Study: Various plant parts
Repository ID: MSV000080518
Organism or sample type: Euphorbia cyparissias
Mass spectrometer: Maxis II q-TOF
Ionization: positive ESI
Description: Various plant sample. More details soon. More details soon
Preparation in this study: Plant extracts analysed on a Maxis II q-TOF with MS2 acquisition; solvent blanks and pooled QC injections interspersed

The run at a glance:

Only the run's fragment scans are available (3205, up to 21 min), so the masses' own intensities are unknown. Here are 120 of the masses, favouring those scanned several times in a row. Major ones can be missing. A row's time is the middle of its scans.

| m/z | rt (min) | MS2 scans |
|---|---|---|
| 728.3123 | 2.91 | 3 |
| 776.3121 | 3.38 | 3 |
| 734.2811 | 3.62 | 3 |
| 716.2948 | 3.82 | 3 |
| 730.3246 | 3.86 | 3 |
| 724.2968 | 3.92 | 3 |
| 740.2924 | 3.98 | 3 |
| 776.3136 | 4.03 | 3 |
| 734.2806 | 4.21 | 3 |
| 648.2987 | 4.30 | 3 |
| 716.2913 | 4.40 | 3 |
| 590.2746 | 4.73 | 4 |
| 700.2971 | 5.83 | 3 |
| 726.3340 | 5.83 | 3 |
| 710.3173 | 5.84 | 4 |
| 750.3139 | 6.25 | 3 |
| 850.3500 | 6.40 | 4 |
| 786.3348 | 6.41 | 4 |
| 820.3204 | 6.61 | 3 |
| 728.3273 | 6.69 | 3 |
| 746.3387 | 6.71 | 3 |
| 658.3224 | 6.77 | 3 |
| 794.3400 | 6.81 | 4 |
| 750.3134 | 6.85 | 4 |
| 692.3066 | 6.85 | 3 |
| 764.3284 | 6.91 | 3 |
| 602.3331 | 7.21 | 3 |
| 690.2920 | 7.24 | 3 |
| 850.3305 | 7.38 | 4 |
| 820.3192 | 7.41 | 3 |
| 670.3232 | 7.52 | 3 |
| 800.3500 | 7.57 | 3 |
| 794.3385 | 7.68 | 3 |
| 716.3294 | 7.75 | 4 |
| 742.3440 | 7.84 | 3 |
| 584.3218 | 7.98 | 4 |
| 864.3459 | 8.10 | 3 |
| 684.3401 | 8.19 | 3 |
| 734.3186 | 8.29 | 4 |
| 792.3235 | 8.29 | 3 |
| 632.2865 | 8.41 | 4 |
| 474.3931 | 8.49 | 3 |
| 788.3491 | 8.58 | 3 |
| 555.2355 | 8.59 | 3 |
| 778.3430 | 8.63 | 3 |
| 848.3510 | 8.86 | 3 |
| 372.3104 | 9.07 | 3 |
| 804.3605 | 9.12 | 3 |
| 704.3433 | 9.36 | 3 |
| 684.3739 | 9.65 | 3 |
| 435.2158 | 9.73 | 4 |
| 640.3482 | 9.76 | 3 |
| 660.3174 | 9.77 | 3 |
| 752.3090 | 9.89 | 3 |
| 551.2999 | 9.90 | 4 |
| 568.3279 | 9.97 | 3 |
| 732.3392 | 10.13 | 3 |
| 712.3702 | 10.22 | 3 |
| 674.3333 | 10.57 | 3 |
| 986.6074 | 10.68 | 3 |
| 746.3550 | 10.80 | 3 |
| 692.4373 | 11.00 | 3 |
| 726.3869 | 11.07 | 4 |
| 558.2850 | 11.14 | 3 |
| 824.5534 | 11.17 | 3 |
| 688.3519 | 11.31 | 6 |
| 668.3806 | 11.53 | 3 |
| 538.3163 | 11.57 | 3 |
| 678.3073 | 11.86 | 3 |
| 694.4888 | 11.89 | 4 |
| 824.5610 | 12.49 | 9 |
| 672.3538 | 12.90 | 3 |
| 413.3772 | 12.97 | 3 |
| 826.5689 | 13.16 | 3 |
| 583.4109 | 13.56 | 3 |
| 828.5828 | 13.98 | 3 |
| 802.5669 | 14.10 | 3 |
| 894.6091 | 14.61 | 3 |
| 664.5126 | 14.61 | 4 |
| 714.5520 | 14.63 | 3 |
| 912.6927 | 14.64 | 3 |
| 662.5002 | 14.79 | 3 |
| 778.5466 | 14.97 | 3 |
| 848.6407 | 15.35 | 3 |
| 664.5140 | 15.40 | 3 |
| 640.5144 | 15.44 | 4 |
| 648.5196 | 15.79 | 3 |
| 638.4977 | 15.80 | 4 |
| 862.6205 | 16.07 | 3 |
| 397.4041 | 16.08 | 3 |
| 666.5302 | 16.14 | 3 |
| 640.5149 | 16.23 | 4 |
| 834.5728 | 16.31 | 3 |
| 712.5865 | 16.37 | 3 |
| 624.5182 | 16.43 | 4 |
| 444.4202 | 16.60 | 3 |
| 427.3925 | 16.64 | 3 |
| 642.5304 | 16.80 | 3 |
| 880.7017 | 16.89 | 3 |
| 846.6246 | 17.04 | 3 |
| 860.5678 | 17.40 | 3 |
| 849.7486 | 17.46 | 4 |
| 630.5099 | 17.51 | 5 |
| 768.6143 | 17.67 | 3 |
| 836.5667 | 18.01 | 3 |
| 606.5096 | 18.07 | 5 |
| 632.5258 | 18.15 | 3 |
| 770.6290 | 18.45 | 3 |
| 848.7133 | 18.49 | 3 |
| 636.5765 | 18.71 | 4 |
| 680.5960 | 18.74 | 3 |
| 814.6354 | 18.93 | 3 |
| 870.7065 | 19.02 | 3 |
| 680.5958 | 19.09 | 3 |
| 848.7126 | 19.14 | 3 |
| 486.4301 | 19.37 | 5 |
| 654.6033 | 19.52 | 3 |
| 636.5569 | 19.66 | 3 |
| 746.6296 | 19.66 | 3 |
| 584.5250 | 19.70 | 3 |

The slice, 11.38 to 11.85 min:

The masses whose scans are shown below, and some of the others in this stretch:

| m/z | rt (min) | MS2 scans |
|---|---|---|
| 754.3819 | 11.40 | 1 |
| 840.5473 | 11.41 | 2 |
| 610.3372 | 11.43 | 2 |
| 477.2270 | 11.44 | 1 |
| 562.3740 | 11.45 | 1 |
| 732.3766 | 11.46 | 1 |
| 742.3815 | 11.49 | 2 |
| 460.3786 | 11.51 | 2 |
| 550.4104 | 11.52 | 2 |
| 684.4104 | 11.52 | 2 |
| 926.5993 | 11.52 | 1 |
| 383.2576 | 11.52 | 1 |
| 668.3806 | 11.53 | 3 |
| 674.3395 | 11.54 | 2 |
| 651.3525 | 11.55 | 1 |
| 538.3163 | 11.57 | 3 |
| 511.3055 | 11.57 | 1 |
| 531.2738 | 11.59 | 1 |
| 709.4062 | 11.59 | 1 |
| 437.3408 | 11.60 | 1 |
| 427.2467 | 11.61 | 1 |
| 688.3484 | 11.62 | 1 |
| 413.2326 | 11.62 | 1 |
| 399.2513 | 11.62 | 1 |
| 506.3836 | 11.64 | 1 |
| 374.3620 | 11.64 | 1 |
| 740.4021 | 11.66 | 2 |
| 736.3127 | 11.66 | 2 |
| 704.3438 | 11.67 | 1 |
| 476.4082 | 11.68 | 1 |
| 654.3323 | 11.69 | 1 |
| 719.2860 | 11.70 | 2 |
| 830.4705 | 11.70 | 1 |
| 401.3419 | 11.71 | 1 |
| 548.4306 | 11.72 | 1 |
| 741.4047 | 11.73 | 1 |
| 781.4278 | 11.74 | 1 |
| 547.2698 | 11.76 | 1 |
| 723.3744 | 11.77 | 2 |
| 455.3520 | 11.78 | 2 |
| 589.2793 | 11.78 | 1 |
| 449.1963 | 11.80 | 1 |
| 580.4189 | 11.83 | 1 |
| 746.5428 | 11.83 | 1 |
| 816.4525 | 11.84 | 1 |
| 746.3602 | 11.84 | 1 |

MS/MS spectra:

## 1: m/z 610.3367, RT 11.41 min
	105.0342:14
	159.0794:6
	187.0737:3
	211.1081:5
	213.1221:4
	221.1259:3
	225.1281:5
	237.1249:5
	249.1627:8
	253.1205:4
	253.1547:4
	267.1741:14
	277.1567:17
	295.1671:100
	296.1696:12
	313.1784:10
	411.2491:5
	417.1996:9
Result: Likely formula C35H44O8 ([M+NH4]+, ion C35H48NO8+). Estimated probability 0.97. Likely class: Prenol lipids.
Annotated peaks: 105.0342 C7H5O+; 159.0794 C11H11O+; 225.1281 C16H17O+; 249.1627 C19H21+; 253.1205 C17H17O2+; 267.1741 C19H23O+; 277.1567 C20H21O+; 295.1671 C20H23O2+; 313.1784 C20H25O3+

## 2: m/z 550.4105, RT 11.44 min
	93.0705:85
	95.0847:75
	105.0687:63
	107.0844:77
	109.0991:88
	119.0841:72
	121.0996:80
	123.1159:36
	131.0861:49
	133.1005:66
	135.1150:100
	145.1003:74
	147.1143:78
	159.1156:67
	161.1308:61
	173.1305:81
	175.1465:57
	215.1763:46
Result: Composition C32H56NO6+; not identified further. A better scan would help confirm this. Estimated probability 0.94.
Annotated peaks: 93.0705 C7H9+; 95.0847 C7H11+; 105.0687 C8H9+; 107.0844 C8H11+; 123.1159 C9H15+; 131.0861 C10H11+; 133.1005 C10H13+; 145.1003 C11H13+; 159.1156 C12H15+

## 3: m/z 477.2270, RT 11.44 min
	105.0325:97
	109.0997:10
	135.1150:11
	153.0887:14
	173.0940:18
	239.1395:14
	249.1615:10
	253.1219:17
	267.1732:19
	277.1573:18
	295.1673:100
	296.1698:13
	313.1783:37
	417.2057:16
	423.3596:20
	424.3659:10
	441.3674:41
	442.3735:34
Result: Best ion formula, uncertain: C29H33O6+. Estimated probability 0.84.
Annotated peaks: 105.0325 C7H5O+; 253.1219 C17H17O2+; 267.1732 C19H23O+; 277.1573 C20H21O+; 295.1673 C20H23O2+ (C9H10O4 lost); 313.1783 C20H25O3+ (C9H8O3 lost); 417.2057 C27H29O4+ (C2H4O2 lost)

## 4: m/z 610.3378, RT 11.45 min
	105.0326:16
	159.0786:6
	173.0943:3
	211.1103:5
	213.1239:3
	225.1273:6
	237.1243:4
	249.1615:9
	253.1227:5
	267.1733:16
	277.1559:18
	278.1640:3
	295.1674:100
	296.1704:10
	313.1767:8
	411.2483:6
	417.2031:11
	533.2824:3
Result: Likely formula C35H44O8 ([M+NH4]+, ion C35H48NO8+). Estimated probability 0.97. Likely class: Prenol lipids.
Annotated peaks: 105.0326 C7H5O+; 211.1103 C15H15O+; 225.1273 C16H17O+; 253.1227 C17H17O2+; 267.1733 C19H23O+; 295.1674 C20H23O2+; 417.2031 C27H29O4+ (C8H19NO4 lost)

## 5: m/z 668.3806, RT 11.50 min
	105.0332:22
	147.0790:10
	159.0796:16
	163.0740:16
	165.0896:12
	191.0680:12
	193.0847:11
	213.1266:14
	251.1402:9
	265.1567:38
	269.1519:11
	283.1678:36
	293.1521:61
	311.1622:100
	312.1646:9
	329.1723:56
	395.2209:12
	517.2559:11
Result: Best ion formula, uncertain: C38H54NO9+. Another ion of the same compound would help confirm this. Estimated probability 0.65.
Annotated peaks: 105.0332 C7H5O+; 159.0796 C11H11O+; 193.0847 C11H13O3+; 213.1266 C15H17O+; 265.1567 C19H21O+; 269.1519 C18H21O2+; 283.1678 C19H23O2+; 293.1521 C20H21O2+; 311.1622 C20H23O3+; 329.1723 C20H25O4+; 395.2209 C25H31O4+

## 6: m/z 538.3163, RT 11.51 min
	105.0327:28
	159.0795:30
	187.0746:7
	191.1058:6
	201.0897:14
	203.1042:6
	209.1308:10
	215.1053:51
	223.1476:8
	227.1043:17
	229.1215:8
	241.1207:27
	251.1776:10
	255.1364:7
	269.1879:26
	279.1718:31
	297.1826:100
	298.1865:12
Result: Likely formula C32H40O6 ([M+NH4]+, ion C32H44NO6+). Estimated probability 0.98. Likely class: Prenol lipids.
Annotated peaks: 105.0327 C7H5O+; 159.0795 C11H11O+; 187.0746 C12H11O2+; 191.1058 C12H15O2+; 201.0897 C13H13O2+; 209.1308 C16H17+; 215.1053 C14H15O2+; 223.1476 C17H19+; 229.1215 C15H17O2+; 241.1207 C16H17O2+; 251.1776 C19H23+; 255.1364 C17H19O2+; 269.1879 C19H25O+; 297.1826 C20H25O2+

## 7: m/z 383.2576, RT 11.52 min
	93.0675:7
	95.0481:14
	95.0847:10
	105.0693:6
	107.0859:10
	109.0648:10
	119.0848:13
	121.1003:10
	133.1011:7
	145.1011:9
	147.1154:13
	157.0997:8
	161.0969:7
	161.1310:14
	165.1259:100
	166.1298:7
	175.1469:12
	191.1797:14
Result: Composition C25H35O3+; not identified further.

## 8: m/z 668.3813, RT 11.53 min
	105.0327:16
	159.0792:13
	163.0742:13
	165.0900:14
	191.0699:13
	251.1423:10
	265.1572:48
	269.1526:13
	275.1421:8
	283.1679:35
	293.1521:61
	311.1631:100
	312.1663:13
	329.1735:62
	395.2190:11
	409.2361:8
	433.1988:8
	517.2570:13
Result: Candidate ion formulas, none certain: C38H54NO9+, score 0.11.

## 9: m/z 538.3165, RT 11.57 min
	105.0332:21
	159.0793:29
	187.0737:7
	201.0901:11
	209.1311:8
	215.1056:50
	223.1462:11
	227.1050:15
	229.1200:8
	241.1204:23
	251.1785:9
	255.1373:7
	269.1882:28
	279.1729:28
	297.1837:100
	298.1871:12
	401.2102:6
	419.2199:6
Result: Likely formula C32H40O6 ([M+NH4]+, ion C32H44NO6+). Estimated probability 0.98. Likely class: Prenol lipids.
Annotated peaks: 105.0332 C7H5O+; 159.0793 C11H11O+; 201.0901 C13H13O2+; 209.1311 C16H17+; 215.1056 C14H15O2+; 227.1050 C15H15O2+; 241.1204 C16H17O2+; 251.1785 C19H23+; 255.1373 C17H19O2+; 269.1882 C19H25O+; 279.1729 C20H23O+; 297.1837 C20H25O2+; 419.2199 C27H31O4+ (C5H13NO2 lost)

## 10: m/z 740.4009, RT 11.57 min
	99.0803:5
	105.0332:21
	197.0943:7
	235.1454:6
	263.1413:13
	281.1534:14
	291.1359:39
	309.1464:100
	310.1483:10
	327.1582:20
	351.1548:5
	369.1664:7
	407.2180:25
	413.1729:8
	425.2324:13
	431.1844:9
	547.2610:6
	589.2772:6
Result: Composition C41H58NO11+; not identified further. Estimated probability 0.99. Likely class: Prenol lipids.
Annotated peaks: 99.0803 C6H11O+; 105.0332 C7H5O+; 263.1413 C19H19O+; 281.1534 C19H21O2+; 291.1359 C20H19O2+; 309.1464 C20H21O3+; 327.1582 C20H23O4+; 369.1664 C29H21+; 425.2324 C26H33O5+; 431.1844 C27H27O5+

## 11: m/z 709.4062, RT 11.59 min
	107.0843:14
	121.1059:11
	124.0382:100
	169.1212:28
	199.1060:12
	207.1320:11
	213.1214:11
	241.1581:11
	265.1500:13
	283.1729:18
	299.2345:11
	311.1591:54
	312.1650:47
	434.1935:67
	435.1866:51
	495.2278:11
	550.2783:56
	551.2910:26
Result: Unassigned.

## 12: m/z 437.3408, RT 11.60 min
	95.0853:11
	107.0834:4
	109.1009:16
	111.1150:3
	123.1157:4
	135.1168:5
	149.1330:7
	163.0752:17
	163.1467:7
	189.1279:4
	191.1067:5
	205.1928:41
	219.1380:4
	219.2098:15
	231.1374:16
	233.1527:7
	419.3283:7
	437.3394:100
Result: Composition C30H45O2+; not identified further. Estimated probability 1.00.
Annotated peaks: 95.0853 C7H11+; 109.1009 C8H13+; 123.1157 C9H15+; 135.1168 C10H15+; 149.1330 C11H17+; 163.0752 C10H11O2+; 189.1279 C13H17O+; 191.1067 C12H15O2+; 219.1380 C14H19O2+; 219.2098 C16H27+; 231.1374 C15H19O2+; 233.1527 C15H21O2+; 419.3283 C30H43O+ (H2O lost); 437.3394 precursor

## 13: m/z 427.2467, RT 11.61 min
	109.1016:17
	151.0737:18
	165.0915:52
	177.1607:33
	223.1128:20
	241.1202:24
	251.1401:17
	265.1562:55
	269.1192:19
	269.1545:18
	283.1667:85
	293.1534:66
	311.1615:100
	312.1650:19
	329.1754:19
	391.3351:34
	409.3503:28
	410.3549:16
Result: Low-mass fragments fit 109.1016 C8H13+.

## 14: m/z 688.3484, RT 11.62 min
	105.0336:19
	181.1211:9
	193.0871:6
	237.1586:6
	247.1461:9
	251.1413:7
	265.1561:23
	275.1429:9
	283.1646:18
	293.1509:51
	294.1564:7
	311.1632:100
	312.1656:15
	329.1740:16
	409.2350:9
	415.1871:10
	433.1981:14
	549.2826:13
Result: Likely formula C40H46O9 ([M+NH4]+, ion C40H50NO9+). Estimated probability 0.97. Likely class: Prenol lipids.
Annotated peaks: 105.0336 C7H5O+; 181.1211 C11H17O2+; 193.0871 C11H13O3+; 251.1413 C18H19O+; 275.1429 C20H19O+; 311.1632 C20H23O3+; 329.1740 C20H25O4+; 409.2350 C26H33O4+; 415.1871 C27H27O4+; 433.1981 C27H29O5+; 549.2826 C33H41O7+ (C7H9NO2 lost)
Ranked candidates for C40H46O9 [M+NH4]+: CC1=CC2C(=O)C3(C=C(C)C(OC(=O)c4ccccc4)C3(O)C1O)C(C)CC1(OC(=O)C(C)C(C)C)C2C1(C)COC(=O)c1ccccc1 (in silico) 0.07; CC1=CC2C(=O)C3(C=C(C)C(OC(=O)C(C)C(C)C)C3(O)C1O)C(C)CC1(OC(=O)c3ccccc3)C2C1(C)COC(=O)c1ccccc1 0.06; something else 0.87

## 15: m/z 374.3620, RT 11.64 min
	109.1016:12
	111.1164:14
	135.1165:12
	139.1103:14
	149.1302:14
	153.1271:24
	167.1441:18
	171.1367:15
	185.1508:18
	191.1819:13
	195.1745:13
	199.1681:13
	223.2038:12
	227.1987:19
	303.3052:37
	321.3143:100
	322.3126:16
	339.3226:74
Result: Likely formula C22H44O3 ([M+NH4]+, ion C22H48NO3+). Estimated probability 0.92. Likely class: Fatty Acyls.
Annotated peaks: 109.1016 C8H13+; 111.1164 C8H15+; 135.1165 C10H15+; 153.1271 C10H17O+; 167.1441 C11H19O+; 171.1367 C10H19O2+; 195.1745 C13H23O+; 199.1681 C12H23O2+; 303.3052 C22H39+; 321.3143 C22H41O+ (2 H2O + NH3 lost); 322.3126 C21H40NO+

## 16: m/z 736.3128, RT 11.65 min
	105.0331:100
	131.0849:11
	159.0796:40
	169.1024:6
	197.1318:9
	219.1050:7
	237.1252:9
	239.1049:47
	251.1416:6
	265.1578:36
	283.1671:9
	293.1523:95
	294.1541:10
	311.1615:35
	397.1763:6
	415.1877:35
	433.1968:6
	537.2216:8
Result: Likely formula C43H42O10 ([M+NH4]+, ion C43H46NO10+). Estimated probability 0.85.
Annotated peaks: 105.0331 C7H5O+; 131.0849 C10H11+; 159.0796 C11H11O+; 169.1024 C13H13+; 197.1318 C15H17+; 239.1049 C16H15O2+; 251.1416 C18H19O+; 265.1578 C19H21O+; 283.1671 C19H23O2+; 293.1523 C20H21O2+; 415.1877 C27H27O4+; 433.1968 C34H25+

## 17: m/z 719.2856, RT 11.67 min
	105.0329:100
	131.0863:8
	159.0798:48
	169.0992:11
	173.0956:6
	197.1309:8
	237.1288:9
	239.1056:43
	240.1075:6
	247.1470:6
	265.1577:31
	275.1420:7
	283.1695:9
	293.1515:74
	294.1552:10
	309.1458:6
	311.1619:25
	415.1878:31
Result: Comes out with scan 16, and the two masses fit one molecule, C43H42O10, as [M+NH4]+ there and [M+H]+ here. That would make the ion C43H43O10+.
Annotated peaks: 105.0329 C7H5O+; 131.0863 C10H11+; 159.0798 C11H11O+; 173.0956 C12H13O+; 197.1309 C15H17+; 237.1288 C17H17O+; 239.1056 C16H15O2+; 247.1470 C19H19+; 265.1577 C19H21O+; 275.1420 C20H19O+; 283.1695 C19H23O2+; 293.1515 C20H21O2+; 311.1619 C20H23O3+; 415.1878 C27H27O4+

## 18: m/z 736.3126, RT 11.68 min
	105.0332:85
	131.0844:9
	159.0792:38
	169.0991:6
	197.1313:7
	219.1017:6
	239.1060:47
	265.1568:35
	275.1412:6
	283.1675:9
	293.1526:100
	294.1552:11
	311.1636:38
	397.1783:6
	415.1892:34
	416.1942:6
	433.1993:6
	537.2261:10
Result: Likely formula C43H42O10 ([M+NH4]+, ion C43H46NO10+). Estimated probability 0.85. Likely class: Prenol lipids.
Annotated peaks: 105.0332 C7H5O+; 131.0844 C10H11+; 159.0792 C11H11O+; 197.1313 C15H17+; 219.1017 C13H15O3+; 239.1060 C16H15O2+; 265.1568 C19H21O+; 275.1412 C20H19O+; 283.1675 C19H23O2+; 293.1526 C20H21O2+; 311.1636 C20H23O3+; 397.1783 C27H25O3+; 415.1892 C27H27O4+; 433.1993 C27H29O5+; 537.2261 C34H33O6+ (C9H13NO4 lost)

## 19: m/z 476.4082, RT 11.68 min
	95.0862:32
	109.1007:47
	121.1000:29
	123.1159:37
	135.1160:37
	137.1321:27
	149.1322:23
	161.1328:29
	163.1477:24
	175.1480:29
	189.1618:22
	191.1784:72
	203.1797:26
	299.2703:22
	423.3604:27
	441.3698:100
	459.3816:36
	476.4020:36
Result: Composition C30H54NO3+; not identified further. Estimated probability 1.00.
Annotated peaks: 95.0862 C7H11+; 109.1007 C8H13+; 121.1000 C9H13+; 123.1159 C9H15+; 135.1160 C10H15+; 137.1321 C10H17+; 149.1322 C11H17+; 161.1328 C12H17+; 163.1477 C12H19+; 175.1480 C13H19+; 191.1784 C14H23+; 203.1797 C15H23+; 423.3604 C30H47O+ (2 H2O + NH3 lost); 441.3698 C30H49O2+ (H2O + NH3 lost); 459.3816 C30H51O3+ (NH3 lost)

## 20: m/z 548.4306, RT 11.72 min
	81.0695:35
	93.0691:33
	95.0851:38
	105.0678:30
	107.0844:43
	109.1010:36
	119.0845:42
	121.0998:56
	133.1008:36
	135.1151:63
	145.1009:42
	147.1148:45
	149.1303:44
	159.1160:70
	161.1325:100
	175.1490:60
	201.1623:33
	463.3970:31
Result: Composition C33H58NO5+; not identified further. Estimated probability 1.00.
Annotated peaks: 81.0695 C6H9+; 93.0691 C7H9+; 95.0851 C7H11+; 107.0844 C8H11+; 109.1010 C8H13+; 119.0845 C9H11+; 133.1008 C10H13+; 145.1009 C11H13+; 159.1160 C12H15+; 161.1325 C12H17+; 175.1490 C13H19+; 201.1623 C15H21+

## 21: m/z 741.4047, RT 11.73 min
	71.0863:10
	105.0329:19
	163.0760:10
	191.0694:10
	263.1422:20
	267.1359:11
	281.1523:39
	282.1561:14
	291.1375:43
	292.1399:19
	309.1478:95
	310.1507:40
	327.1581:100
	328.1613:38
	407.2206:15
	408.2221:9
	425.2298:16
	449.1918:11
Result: Best ion formula, uncertain: C41H58NO11+. What was isolated is the M+1 isotope of that ion. Estimated probability 0.87.

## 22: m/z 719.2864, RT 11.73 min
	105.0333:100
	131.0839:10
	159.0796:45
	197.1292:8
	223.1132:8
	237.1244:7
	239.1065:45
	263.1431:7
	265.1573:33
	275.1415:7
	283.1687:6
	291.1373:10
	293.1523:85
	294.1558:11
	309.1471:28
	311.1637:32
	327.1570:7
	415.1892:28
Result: Appears at about the same time as scan 16, and together they fit one molecule, C43H42O10, as [M+NH4]+ there and [M+H]+ here. That would make the ion C43H43O10+.
Annotated peaks: 105.0333 C7H5O+; 159.0796 C11H11O+; 223.1132 C16H15O+; 239.1065 C16H15O2+; 263.1431 C19H19O+; 265.1573 C19H21O+; 275.1415 C20H19O+; 283.1687 C19H23O2+; 291.1373 C20H19O2+; 293.1523 C20H21O2+; 309.1471 C20H21O3+; 311.1637 C20H23O3+; 327.1570 C20H23O4+; 415.1892 C27H27O4+

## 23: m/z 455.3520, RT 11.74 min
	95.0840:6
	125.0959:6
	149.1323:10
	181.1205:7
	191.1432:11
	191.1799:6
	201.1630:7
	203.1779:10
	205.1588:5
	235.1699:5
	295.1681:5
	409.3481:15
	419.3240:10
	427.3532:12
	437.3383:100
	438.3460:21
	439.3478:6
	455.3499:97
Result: Composition C30H47O3+; not identified further. Estimated probability 0.99.
Annotated peaks: 125.0959 C8H13O+; 149.1323 C11H17+; 191.1432 C13H19O+; 191.1799 C14H23+; 201.1630 C15H21+; 203.1779 C15H23+; 205.1588 C14H21O+; 235.1699 C15H23O2+; 409.3481 C29H45O+ (CH2O2 lost); 437.3383 C30H45O2+ (H2O lost); 438.3460 C30H46O2+•; 455.3499 precursor

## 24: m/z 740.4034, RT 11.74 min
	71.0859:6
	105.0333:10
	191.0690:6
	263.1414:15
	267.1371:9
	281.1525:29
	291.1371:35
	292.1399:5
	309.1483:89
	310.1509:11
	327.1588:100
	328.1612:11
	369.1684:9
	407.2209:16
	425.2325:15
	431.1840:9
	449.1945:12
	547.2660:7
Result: Likely formula C41H54O11 ([M+NH4]+, ion C41H58NO11+). Estimated probability 0.97. Likely class: Prenol lipids.
Annotated peaks: 71.0859 C5H11+; 105.0333 C7H5O+; 191.0690 C11H11O3+; 263.1414 C19H19O+; 267.1371 C18H19O2+; 281.1525 C19H21O2+; 291.1371 C20H19O2+; 309.1483 C20H21O3+; 327.1588 C20H23O4+; 369.1684 C22H25O5+; 407.2209 C26H31O4+; 425.2325 C26H33O5+; 431.1840 C27H27O5+; 449.1945 C27H29O6+; 547.2660 C33H39O7+ (C8H19NO4 lost)

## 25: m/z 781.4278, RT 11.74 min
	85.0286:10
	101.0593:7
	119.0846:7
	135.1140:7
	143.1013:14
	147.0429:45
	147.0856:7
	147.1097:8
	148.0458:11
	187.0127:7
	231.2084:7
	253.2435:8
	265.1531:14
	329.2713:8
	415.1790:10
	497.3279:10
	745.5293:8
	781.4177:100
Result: Composition C43H61N2O11+; not identified further. Another ion of the same compound would help confirm this. Estimated probability 0.91.
Annotated peaks: 85.0286 C4H5O2+; 101.0593 C5H9O2+; 119.0846 C9H11+; 135.1140 C5H15N2O2+; 147.0429 C9H7O2+; 231.2084 C12H27N2O2+; 265.1531 C14H21N2O3+; 329.2713 C22H35NO+•; 415.1790 C29H23N2O+; 497.3279 C31H45O5+; 781.4177 precursor

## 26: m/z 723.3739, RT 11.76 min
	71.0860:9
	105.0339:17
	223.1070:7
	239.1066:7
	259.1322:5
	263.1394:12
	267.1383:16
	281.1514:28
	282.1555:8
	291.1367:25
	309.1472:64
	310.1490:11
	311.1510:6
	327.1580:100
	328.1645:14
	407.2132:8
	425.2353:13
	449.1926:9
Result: Composition C41H55O11+; not identified further. Another ion of the same compound would help confirm this. Estimated probability 0.94.
Annotated peaks: 71.0860 C5H11+; 105.0339 C7H5O+; 239.1066 C16H15O2+; 259.1322 C16H19O3+; 267.1383 C18H19O2+; 281.1514 C19H21O2+; 291.1367 C20H19O2+; 309.1472 C20H21O3+; 327.1580 C20H23O4+; 328.1645 C20H24O4+•; 449.1926 C27H29O6+

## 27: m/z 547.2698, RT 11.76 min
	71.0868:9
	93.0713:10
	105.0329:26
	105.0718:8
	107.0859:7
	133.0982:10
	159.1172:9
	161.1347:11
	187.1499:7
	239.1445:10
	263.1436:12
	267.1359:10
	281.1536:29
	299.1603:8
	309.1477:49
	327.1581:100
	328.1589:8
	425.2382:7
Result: Low-mass fragments fit 159.1172 C12H15+, 107.0859 C8H11+, 71.0868 C5H11+.

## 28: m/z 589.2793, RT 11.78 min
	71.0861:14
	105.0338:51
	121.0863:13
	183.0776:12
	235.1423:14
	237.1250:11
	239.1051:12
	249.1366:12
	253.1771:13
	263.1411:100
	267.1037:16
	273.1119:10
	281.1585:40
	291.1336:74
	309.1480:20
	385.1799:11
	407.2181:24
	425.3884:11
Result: Low-mass fragments fit 121.0863 C5H13O3+, 71.0861 C5H11+.

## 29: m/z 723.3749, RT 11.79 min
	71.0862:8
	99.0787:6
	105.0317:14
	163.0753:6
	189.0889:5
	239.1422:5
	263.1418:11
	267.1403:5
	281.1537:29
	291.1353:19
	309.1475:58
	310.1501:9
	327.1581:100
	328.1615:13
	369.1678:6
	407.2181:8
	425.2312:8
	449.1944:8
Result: Best ion formula, uncertain: C41H55O11+. Another ion of the same compound would help confirm this. Estimated probability 0.86.
Annotated peaks: 71.0862 C5H11+; 163.0753 C10H11O2+; 239.1422 C17H19O+; 263.1418 C19H19O+; 281.1537 C19H21O2+; 309.1475 C20H21O3+; 327.1581 C20H23O4+; 369.1678 C22H25O5+; 425.2312 C26H33O5+; 449.1944 C27H29O6+

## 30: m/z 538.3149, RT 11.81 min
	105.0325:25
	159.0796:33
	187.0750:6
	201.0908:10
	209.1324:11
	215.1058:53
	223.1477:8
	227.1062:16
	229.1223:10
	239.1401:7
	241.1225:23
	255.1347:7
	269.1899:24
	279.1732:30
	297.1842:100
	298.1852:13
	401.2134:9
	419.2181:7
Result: Likely formula C32H40O6 ([M+NH4]+, ion C32H44NO6+). Estimated probability 0.98. Likely class: Prenol lipids.
Annotated peaks: 105.0325 C7H5O+; 159.0796 C11H11O+; 187.0750 C12H11O2+; 201.0908 C13H13O2+; 209.1324 C16H17+; 215.1058 C14H15O2+; 223.1477 C17H19+; 227.1062 C15H15O2+; 229.1223 C15H17O2+; 241.1225 C16H17O2+; 269.1899 C19H25O+; 279.1732 C20H23O+; 297.1842 C20H25O2+

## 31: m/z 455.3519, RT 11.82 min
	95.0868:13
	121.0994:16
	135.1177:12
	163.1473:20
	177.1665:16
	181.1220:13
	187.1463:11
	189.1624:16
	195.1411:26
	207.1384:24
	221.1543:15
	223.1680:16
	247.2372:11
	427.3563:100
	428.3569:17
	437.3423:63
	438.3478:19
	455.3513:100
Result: Composition C30H47O3+; not identified further. Estimated probability 0.98.
Annotated peaks: 135.1177 C10H15+; 163.1473 C12H19+; 181.1220 C11H17O2+; 189.1624 C14H21+; 207.1384 C13H19O2+; 221.1543 C14H21O2+; 223.1680 C14H23O2+; 427.3563 C29H47O2+ (CO lost); 437.3423 C30H45O2+ (H2O lost); 455.3513 precursor

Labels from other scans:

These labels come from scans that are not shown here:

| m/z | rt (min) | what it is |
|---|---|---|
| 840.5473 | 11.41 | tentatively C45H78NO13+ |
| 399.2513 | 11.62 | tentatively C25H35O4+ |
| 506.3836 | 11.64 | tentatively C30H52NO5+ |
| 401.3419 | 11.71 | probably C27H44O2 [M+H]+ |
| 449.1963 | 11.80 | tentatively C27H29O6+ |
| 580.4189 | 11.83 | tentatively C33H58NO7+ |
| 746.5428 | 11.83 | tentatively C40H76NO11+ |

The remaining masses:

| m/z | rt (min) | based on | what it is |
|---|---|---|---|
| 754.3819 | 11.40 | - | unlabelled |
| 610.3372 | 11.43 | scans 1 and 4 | probably C35H44O8 [M+NH4]+ |
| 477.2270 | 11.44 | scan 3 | tentatively C29H33O6+ |
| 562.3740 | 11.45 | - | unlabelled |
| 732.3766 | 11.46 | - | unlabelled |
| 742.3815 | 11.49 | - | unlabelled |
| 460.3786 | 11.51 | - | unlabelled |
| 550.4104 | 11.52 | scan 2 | probably C32H56NO6+ |
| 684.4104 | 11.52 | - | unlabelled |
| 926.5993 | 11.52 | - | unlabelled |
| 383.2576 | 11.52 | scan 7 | probably C25H35O3+ |
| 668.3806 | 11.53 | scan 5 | tentatively C38H54NO9+ |
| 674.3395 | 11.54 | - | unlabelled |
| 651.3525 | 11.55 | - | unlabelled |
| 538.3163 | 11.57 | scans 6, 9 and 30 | probably C32H40O6 [M+NH4]+ |
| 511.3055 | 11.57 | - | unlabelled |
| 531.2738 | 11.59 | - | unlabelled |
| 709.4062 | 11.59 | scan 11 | unlabelled |
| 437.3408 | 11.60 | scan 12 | C30H45O2+ |
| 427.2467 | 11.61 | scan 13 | unlabelled |
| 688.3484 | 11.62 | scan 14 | probably C40H46O9 [M+NH4]+ |
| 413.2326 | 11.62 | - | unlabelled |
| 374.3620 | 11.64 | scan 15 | probably C22H44O3 [M+NH4]+ |
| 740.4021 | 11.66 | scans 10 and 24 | probably C41H54O11 [M+NH4]+ |
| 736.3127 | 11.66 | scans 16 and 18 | probably C43H42O10 [M+NH4]+ |
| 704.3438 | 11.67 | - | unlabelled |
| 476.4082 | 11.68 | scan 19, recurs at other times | C30H54NO3+ (perhaps background, or a peak's tail) |
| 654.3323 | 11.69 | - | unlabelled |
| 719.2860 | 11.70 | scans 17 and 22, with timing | probably [M+H]+ of the molecule that gives 736.3127 (C43H42O10) |
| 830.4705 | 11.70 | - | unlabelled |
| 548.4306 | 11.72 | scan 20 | C33H58NO5+ |
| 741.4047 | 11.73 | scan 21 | perhaps an isotope peak of C41H58NO11+ |
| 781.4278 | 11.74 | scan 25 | probably C43H61N2O11+ |
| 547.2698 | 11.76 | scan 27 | unlabelled |
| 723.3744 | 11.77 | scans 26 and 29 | probably C41H55O11+ |
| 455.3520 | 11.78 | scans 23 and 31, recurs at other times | C30H47O3+ (perhaps background, or a peak's tail) |
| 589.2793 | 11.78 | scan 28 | unlabelled |
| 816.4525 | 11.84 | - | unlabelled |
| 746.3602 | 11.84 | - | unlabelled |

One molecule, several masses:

- At 11.66 min, 2 masses probably come from one molecule, C43H42O10: 736.3127 [M+NH4]+ and 719.2860 [M+H]+.